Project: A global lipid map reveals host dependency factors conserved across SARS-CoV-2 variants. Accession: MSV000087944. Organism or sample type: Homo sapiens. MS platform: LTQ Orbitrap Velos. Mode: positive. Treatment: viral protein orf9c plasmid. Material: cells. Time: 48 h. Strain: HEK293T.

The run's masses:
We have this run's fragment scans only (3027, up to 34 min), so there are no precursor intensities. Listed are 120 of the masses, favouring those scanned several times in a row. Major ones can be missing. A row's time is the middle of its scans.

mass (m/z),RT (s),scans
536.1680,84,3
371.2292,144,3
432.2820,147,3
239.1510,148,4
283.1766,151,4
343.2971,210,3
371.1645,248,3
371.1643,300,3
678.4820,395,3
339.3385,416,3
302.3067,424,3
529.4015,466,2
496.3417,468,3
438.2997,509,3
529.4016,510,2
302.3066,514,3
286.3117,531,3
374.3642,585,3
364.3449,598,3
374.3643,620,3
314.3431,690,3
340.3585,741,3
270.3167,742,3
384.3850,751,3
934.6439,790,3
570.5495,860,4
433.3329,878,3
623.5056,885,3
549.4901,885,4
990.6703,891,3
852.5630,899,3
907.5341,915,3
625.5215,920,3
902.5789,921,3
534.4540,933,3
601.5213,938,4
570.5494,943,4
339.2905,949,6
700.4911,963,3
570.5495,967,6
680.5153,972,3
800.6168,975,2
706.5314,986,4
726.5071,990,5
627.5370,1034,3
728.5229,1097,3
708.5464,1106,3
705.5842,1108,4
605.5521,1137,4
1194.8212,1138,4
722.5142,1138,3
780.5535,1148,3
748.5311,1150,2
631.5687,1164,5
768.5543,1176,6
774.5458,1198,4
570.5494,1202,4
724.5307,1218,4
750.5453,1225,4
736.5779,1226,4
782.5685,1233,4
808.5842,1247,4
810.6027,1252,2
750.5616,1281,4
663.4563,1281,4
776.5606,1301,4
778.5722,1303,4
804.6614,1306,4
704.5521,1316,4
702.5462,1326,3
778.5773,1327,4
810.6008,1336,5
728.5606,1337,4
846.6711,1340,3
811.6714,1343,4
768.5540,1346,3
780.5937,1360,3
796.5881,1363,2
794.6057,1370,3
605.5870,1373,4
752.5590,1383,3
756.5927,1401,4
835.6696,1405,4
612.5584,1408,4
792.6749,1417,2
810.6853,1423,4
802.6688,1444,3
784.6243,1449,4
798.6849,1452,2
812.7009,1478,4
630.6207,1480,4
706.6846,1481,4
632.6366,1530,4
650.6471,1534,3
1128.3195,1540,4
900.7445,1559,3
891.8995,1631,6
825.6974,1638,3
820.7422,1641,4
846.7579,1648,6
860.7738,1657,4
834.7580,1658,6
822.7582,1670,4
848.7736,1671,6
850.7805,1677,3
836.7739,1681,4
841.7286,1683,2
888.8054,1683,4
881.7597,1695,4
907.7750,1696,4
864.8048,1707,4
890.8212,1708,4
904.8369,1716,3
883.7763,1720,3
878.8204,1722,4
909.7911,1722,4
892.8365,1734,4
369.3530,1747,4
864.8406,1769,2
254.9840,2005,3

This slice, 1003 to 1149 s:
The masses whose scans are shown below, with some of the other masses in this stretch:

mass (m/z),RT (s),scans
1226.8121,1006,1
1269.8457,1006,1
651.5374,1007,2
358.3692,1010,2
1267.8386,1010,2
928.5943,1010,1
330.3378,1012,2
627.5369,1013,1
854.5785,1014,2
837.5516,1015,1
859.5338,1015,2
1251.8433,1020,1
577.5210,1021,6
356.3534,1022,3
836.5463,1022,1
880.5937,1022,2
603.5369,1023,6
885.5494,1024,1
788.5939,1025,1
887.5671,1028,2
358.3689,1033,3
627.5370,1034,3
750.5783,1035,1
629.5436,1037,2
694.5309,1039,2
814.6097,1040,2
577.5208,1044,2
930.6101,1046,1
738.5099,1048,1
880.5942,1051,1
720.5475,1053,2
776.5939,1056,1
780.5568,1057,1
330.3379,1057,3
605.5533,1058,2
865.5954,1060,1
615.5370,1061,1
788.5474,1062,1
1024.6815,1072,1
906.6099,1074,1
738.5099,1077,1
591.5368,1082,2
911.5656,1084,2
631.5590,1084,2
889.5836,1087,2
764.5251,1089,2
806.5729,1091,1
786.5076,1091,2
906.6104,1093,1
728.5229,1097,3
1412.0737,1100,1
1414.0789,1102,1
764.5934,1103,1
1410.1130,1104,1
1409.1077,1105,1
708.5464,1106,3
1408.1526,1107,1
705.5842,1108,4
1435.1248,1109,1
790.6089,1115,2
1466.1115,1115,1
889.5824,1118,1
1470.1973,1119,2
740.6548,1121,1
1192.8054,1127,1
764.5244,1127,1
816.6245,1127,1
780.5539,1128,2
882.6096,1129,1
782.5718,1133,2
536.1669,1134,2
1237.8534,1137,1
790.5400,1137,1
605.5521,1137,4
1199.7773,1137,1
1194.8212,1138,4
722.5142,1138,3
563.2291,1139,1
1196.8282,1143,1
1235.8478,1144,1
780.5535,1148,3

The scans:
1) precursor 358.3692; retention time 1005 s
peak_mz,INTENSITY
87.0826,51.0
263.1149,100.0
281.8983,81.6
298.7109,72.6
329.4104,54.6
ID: Best ion formula, uncertain: C22H48NO2+. Some main peaks are unassigned, so the spectrum may be mixed.

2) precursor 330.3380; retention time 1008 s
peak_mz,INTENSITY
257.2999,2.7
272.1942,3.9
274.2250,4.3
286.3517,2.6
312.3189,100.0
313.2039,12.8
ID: Best ion formula, uncertain: C20H44NO2+. Some main peaks are unassigned, so the spectrum may be mixed.

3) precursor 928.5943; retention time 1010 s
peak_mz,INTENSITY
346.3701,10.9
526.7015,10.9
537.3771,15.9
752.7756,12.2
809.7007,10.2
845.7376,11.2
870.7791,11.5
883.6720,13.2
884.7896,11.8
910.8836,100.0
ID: Best ion formula, uncertain: C49H87NO13P+. Some main peaks are unassigned, so the spectrum may be mixed.

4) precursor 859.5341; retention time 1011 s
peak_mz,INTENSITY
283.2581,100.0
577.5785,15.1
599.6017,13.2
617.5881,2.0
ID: Best ion formula, uncertain: C43H81NaO13P+. This scan alone may not settle the call. Some main peaks are unassigned, so the spectrum may be mixed.

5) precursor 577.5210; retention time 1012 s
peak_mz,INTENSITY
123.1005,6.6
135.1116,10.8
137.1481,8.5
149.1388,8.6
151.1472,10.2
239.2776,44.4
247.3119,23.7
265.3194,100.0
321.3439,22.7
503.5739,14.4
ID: Best ion formula, uncertain: C37H69O4+. This scan alone may not settle the call. Some main peaks are unassigned, so the spectrum may be mixed.

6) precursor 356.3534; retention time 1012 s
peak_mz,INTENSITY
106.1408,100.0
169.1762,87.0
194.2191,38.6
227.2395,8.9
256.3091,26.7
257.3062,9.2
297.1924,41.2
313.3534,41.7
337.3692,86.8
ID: Best ion formula, uncertain: C22H46NO2+. Some main peaks are unassigned, so the spectrum may be mixed.

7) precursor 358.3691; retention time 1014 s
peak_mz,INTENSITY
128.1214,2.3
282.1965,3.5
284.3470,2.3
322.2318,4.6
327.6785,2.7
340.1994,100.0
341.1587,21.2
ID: Best ion formula, uncertain: C22H48NO2+. Some main peaks are unassigned, so the spectrum may be mixed.

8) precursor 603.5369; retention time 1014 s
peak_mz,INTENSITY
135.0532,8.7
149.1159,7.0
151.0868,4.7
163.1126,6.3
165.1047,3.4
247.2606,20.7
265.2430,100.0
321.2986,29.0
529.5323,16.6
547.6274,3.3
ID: Best ion formula, uncertain: C39H71O4+. This scan alone may not settle the call. Some main peaks are unassigned, so the spectrum may be mixed.

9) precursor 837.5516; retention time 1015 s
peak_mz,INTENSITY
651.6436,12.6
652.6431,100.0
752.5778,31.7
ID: Best ion formula, uncertain: C46H79NO10P+. The selected precursor is its M+1 isotope peak.

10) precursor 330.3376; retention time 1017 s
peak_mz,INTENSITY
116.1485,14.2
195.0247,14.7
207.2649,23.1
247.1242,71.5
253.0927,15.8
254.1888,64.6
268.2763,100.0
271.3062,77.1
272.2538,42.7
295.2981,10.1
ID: The ion is C20H44NO2+. Some main peaks are unassigned, so the spectrum may be mixed.

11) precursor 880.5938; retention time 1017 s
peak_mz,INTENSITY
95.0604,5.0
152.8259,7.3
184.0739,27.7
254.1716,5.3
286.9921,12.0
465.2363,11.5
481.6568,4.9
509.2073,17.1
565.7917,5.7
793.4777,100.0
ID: Best ion formula, uncertain: C45H87NO13P+. This scan alone may not settle the call.

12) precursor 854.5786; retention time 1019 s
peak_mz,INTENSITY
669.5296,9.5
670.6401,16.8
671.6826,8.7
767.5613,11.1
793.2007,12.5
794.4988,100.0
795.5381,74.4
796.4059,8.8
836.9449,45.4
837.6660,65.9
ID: A weak lead: PI 34:1, C43H81O13P, [M+NH4]+.

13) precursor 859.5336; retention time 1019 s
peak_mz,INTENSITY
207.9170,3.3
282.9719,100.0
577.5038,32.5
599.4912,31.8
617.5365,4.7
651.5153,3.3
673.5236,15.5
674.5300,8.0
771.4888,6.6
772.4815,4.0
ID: Elutes with scan 12, and together they fit one molecule, C43H81O13P, as [M+NH4]+ there and [M+Na]+ here. The ion is then C43H81NaO13P+.

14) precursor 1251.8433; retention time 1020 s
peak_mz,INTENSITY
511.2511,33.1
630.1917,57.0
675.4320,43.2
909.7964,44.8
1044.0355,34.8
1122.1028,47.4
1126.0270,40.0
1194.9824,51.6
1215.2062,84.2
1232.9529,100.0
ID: Best ion formula, uncertain: C63H112N12NaO12+. This ion alone may not settle the call. Some main peaks are unassigned, so the spectrum may be mixed.

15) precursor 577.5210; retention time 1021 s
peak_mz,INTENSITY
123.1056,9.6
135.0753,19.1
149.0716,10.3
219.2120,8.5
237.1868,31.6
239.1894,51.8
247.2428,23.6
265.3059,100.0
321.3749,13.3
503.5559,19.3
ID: Best ion formula, uncertain: C37H69O4+. Some main peaks are unassigned, so the spectrum may be mixed.

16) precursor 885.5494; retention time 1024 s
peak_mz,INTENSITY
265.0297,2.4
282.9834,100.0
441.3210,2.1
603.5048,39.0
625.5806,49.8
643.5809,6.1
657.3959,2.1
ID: Likely the lipid PI 36:2 (C45H83O13P, [M+Na]+). This scan alone may not settle the call.
Annotated peaks:
282.9834 C5H9NaO10P+
625.5806 C39H77O5+

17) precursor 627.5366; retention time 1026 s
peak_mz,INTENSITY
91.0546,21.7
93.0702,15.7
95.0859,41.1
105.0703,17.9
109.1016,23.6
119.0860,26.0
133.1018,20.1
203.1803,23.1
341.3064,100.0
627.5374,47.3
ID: Best ion formula, uncertain: C41H71O4+.
Annotated peaks:
91.0546 C7H7+
93.0702 C7H9+
95.0859 C7H11+
105.0703 C8H9+
109.1016 C8H13+
119.0860 C9H11+
133.1018 C10H13+
203.1803 C15H23+
341.3064 C21H41O3+
627.5374 C41H71O4+ (precursor)

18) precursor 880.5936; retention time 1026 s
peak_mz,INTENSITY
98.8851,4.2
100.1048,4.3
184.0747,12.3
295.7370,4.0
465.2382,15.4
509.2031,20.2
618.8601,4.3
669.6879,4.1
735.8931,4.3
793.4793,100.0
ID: Elutes with scan 16, and together they fit one molecule, C45H83O13P, as [M+Na]+ there and [M+NH4]+ here. So this ion is probably C45H87NO13P+.

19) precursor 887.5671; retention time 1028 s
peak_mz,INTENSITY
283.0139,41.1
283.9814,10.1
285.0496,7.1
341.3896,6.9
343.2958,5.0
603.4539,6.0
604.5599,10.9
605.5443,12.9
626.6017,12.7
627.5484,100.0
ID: Likely the lipid PI 38:4 (C47H83O13P, [M+H]+). This scan alone may not settle the call.
Annotated peaks:
626.6017 C43H78O2+•
627.5484 C38H76O4P+

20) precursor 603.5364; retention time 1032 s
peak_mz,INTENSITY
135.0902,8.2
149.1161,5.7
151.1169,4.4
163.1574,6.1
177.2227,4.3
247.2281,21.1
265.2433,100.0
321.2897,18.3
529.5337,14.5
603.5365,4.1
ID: The ion is C39H71O4+. This scan alone may not settle the call. Some main peaks are unassigned, so the spectrum may be mixed.

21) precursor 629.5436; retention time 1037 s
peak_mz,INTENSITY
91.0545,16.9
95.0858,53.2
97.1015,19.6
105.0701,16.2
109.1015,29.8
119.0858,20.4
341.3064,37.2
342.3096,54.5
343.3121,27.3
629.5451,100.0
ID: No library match. Formula: undetermined. Low-mass fragments fit 119.0858 C9H11+, 109.1015 C8H13+, 105.0701 C8H9+, 97.1015 C7H13+, 95.0858 C7H11+, 91.0545 C7H7+.

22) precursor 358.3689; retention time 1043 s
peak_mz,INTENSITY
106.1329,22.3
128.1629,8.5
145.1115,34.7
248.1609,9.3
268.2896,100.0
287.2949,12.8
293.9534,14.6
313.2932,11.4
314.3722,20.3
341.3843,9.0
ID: Best ion formula, uncertain: C22H48NO2+.

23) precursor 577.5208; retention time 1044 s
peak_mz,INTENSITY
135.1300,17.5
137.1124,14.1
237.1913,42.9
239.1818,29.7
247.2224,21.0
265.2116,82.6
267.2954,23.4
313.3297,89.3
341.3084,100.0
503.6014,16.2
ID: Best ion formula, uncertain: C37H69O4+. This scan alone may not settle the call. Some main peaks are unassigned, so the spectrum may be mixed.

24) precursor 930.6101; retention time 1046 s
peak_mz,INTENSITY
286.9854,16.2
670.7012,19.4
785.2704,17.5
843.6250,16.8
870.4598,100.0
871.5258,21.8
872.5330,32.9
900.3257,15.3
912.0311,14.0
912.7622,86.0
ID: Best ion formula, uncertain: C49H89NO13P+. Some main peaks are unassigned, so the spectrum may be mixed.

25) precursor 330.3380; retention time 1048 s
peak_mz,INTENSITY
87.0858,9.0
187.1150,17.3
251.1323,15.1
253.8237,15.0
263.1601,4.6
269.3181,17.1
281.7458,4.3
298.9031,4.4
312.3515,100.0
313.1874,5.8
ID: Best ion formula, uncertain: C20H44NO2+. Some main peaks are unassigned, so the spectrum may be mixed.

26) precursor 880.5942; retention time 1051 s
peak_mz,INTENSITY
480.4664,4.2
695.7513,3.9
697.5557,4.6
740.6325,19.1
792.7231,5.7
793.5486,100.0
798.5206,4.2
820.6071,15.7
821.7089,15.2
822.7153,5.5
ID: Best ion formula, uncertain: C45H87NO13P+.

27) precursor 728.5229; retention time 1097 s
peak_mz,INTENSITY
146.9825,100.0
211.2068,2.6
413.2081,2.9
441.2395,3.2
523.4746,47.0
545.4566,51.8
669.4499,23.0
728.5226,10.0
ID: Likely formula C38H76NO8P ([M+Na]+, ion C38H76NNaO8P+).
Annotated peaks:
146.9825 C2H5NaO4P+
523.4746 C33H63O4+
545.4566 C33H62NaO4+
669.4499 C35H67NaO8P+ (C3H9N lost)
728.5226 C38H76NNaO8P+ (precursor)

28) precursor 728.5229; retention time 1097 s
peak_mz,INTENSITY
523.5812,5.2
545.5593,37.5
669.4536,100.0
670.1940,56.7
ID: The ion is C38H76NNaO8P+. This scan alone may not settle the call. Some main peaks are unassigned, so the spectrum may be mixed.

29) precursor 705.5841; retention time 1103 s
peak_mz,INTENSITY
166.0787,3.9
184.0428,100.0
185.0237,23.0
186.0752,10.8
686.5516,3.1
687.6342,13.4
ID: Best ion formula, uncertain: C47H77O4+. This scan alone may not settle the call. Some main peaks are unassigned, so the spectrum may be mixed.

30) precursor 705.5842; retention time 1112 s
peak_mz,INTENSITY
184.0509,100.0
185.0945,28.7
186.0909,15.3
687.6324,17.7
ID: Best ion formula, uncertain: C47H77O4+. This scan alone may not settle the call.

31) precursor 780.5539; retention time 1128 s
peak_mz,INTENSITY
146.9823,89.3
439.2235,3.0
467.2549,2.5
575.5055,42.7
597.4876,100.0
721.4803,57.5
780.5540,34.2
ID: Likely formula C42H80NO8P ([M+Na]+, ion C42H80NNaO8P+).
Annotated peaks:
146.9823 C2H5NaO4P+
575.5055 C37H67O4+
721.4803 C39H71NaO8P+ (C3H9N lost)
780.5540 C42H80NNaO8P+ (precursor)

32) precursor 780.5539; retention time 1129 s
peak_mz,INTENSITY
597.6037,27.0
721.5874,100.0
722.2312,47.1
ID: The ion is C42H80NNaO8P+. This scan alone may not settle the call.

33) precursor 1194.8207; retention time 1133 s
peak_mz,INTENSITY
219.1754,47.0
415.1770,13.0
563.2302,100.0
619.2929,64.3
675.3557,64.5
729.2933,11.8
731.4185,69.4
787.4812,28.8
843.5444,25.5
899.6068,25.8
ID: Best ion formula, uncertain: C73H112NO12+.
Annotated peaks:
219.1754 C15H23O+
415.1770 C23H27O7+
675.3557 C40H51O9+
729.2933 C41H45O12+
731.4185 C44H59O9+
787.4812 C48H67O9+
843.5444 C52H75O9+
899.6068 C56H83O9+

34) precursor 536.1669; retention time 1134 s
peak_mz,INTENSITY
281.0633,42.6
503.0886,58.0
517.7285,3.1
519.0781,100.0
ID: Reads as siloxane background ion. This scan alone may not settle the call.

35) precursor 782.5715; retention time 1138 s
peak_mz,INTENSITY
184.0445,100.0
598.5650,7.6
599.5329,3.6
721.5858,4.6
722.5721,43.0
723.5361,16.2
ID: Best ion formula, uncertain: C44H81NO8P+.
Annotated peaks:
723.5361 C42H76O7P+ (C2H5NO lost)

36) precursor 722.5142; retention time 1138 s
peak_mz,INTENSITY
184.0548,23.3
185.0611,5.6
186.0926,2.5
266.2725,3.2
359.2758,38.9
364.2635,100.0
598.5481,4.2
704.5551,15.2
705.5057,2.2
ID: Likely formula C41H72NO7P ([M+H]+, ion C41H73NO7P+). This scan alone may not settle the call.
Annotated peaks:
359.2758 C27H35+
364.2635 C18H39NO4P+

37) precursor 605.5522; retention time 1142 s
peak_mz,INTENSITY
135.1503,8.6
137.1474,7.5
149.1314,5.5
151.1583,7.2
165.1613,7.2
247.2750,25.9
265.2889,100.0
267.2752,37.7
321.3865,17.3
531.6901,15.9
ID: Best ion formula, uncertain: C39H73O4+.

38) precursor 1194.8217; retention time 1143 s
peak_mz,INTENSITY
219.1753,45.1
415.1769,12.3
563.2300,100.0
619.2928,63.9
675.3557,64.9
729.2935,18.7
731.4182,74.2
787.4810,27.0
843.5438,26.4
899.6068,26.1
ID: Best ion formula, uncertain: C73H112NO12+.
Annotated peaks:
219.1753 C15H23O+
415.1769 C23H27O7+
675.3557 C40H51O9+
729.2935 C41H45O12+
731.4182 C44H59O9+
787.4810 C48H67O9+
843.5438 C52H75O9+
899.6068 C56H83O9+

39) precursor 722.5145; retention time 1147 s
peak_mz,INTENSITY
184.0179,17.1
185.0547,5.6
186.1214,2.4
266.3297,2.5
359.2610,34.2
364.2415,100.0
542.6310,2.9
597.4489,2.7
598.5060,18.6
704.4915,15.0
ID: The ion is C41H73NO7P+. This scan alone may not settle the call.

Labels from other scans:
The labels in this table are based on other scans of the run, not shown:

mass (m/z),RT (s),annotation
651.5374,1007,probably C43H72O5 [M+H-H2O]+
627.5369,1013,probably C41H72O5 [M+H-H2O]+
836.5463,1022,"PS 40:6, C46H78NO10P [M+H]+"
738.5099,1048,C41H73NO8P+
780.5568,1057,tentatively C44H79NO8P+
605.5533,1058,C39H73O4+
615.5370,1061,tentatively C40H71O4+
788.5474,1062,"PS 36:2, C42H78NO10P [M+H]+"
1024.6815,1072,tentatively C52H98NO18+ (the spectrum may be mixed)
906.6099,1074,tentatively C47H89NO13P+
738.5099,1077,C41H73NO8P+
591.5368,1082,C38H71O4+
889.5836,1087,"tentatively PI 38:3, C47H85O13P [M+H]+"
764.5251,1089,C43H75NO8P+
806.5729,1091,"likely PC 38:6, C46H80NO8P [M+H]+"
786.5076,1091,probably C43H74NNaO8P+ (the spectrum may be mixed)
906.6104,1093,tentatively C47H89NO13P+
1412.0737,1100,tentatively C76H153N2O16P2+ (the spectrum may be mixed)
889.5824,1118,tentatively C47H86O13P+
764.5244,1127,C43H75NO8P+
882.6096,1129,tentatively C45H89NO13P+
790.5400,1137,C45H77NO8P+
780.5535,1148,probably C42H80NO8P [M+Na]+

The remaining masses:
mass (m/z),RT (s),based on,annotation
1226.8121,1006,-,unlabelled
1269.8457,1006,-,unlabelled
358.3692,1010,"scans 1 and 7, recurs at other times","tentatively C22H48NO2+ (the spectrum may be mixed) (perhaps background, or a peak's tail)"
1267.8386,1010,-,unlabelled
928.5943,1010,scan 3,tentatively C49H87NO13P+ (the spectrum may be mixed)
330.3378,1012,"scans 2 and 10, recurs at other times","tentatively C20H44NO2+ (the spectrum may be mixed) (perhaps background, or a peak's tail)"
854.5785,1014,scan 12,"tentatively PI 34:1, C43H81O13P [M+NH4]+"
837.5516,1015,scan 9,perhaps an isotope peak of C46H79NO10P+
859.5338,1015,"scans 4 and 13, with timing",probably [M+Na]+ of the molecule that gives 854.5785 (tentatively PI 34:1)
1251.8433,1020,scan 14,tentatively C63H112N12NaO12+ (the spectrum may be mixed)
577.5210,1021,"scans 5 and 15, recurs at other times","tentatively C37H69O4+ (the spectrum may be mixed) (perhaps background, or a peak's tail)"
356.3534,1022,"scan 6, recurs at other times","tentatively C22H46NO2+ (the spectrum may be mixed) (perhaps background, or a peak's tail)"
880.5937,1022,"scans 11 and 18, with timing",probably [M+NH4]+ of the molecule that gives 885.5494 (likely PI 36:2)
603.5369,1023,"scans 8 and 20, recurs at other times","tentatively C39H71O4+ (the spectrum may be mixed) (perhaps background, or a peak's tail)"
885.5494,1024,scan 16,"likely PI 36:2, C45H83O13P [M+Na]+"
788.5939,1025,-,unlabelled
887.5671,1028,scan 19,"likely PI 38:4, C47H83O13P [M+H]+"
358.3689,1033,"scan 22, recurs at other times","tentatively C22H48NO2+ (perhaps background, or a peak's tail)"
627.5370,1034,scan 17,tentatively C41H71O4+
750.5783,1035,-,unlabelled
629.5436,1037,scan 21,unlabelled
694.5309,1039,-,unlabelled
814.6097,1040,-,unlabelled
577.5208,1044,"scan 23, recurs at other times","tentatively C37H69O4+ (the spectrum may be mixed) (perhaps background, or a peak's tail)"
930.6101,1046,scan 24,tentatively C49H89NO13P+ (the spectrum may be mixed)
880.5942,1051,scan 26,tentatively C45H87NO13P+
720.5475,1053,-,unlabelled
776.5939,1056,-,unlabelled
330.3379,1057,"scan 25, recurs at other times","tentatively C20H44NO2+ (the spectrum may be mixed) (perhaps background, or a peak's tail)"
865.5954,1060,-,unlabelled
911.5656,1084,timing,probably [M+Na]+ of the molecule that gives 889.5836 (tentatively PI 38:3)
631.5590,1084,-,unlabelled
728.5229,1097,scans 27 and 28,probably C38H76NO8P [M+Na]+
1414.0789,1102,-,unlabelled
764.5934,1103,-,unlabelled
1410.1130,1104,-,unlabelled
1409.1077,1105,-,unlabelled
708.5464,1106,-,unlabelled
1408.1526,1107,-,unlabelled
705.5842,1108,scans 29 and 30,tentatively C47H77O4+ (the spectrum may be mixed)
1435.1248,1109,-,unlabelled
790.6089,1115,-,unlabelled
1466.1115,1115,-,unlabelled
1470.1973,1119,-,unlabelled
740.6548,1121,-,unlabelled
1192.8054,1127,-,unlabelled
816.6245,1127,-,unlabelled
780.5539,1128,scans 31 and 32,probably C42H80NO8P [M+Na]+
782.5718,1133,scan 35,tentatively C44H81NO8P+
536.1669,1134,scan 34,probably a siloxane background ion
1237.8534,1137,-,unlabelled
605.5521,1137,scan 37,tentatively C39H73O4+
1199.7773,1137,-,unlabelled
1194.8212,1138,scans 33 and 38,tentatively C73H112NO12+
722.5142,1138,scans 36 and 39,probably C41H72NO7P [M+H]+
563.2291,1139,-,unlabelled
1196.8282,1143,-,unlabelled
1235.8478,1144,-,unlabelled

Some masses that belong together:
- At 1014 s, 2 masses probably come from one molecule, tentatively PI 34:1 (C43H81O13P): 854.5785 [M+NH4]+ and 859.5338 [M+Na]+.
- At 1024 s, 2 masses probably come from one molecule, likely PI 36:2 (C45H83O13P): 885.5494 [M+Na]+ and 880.5937 [M+NH4]+.
- At 1087 s, 2 masses probably come from one molecule, tentatively PI 38:3 (C47H85O13P): 889.5836 [M+H]+ and 911.5656 [M+Na]+.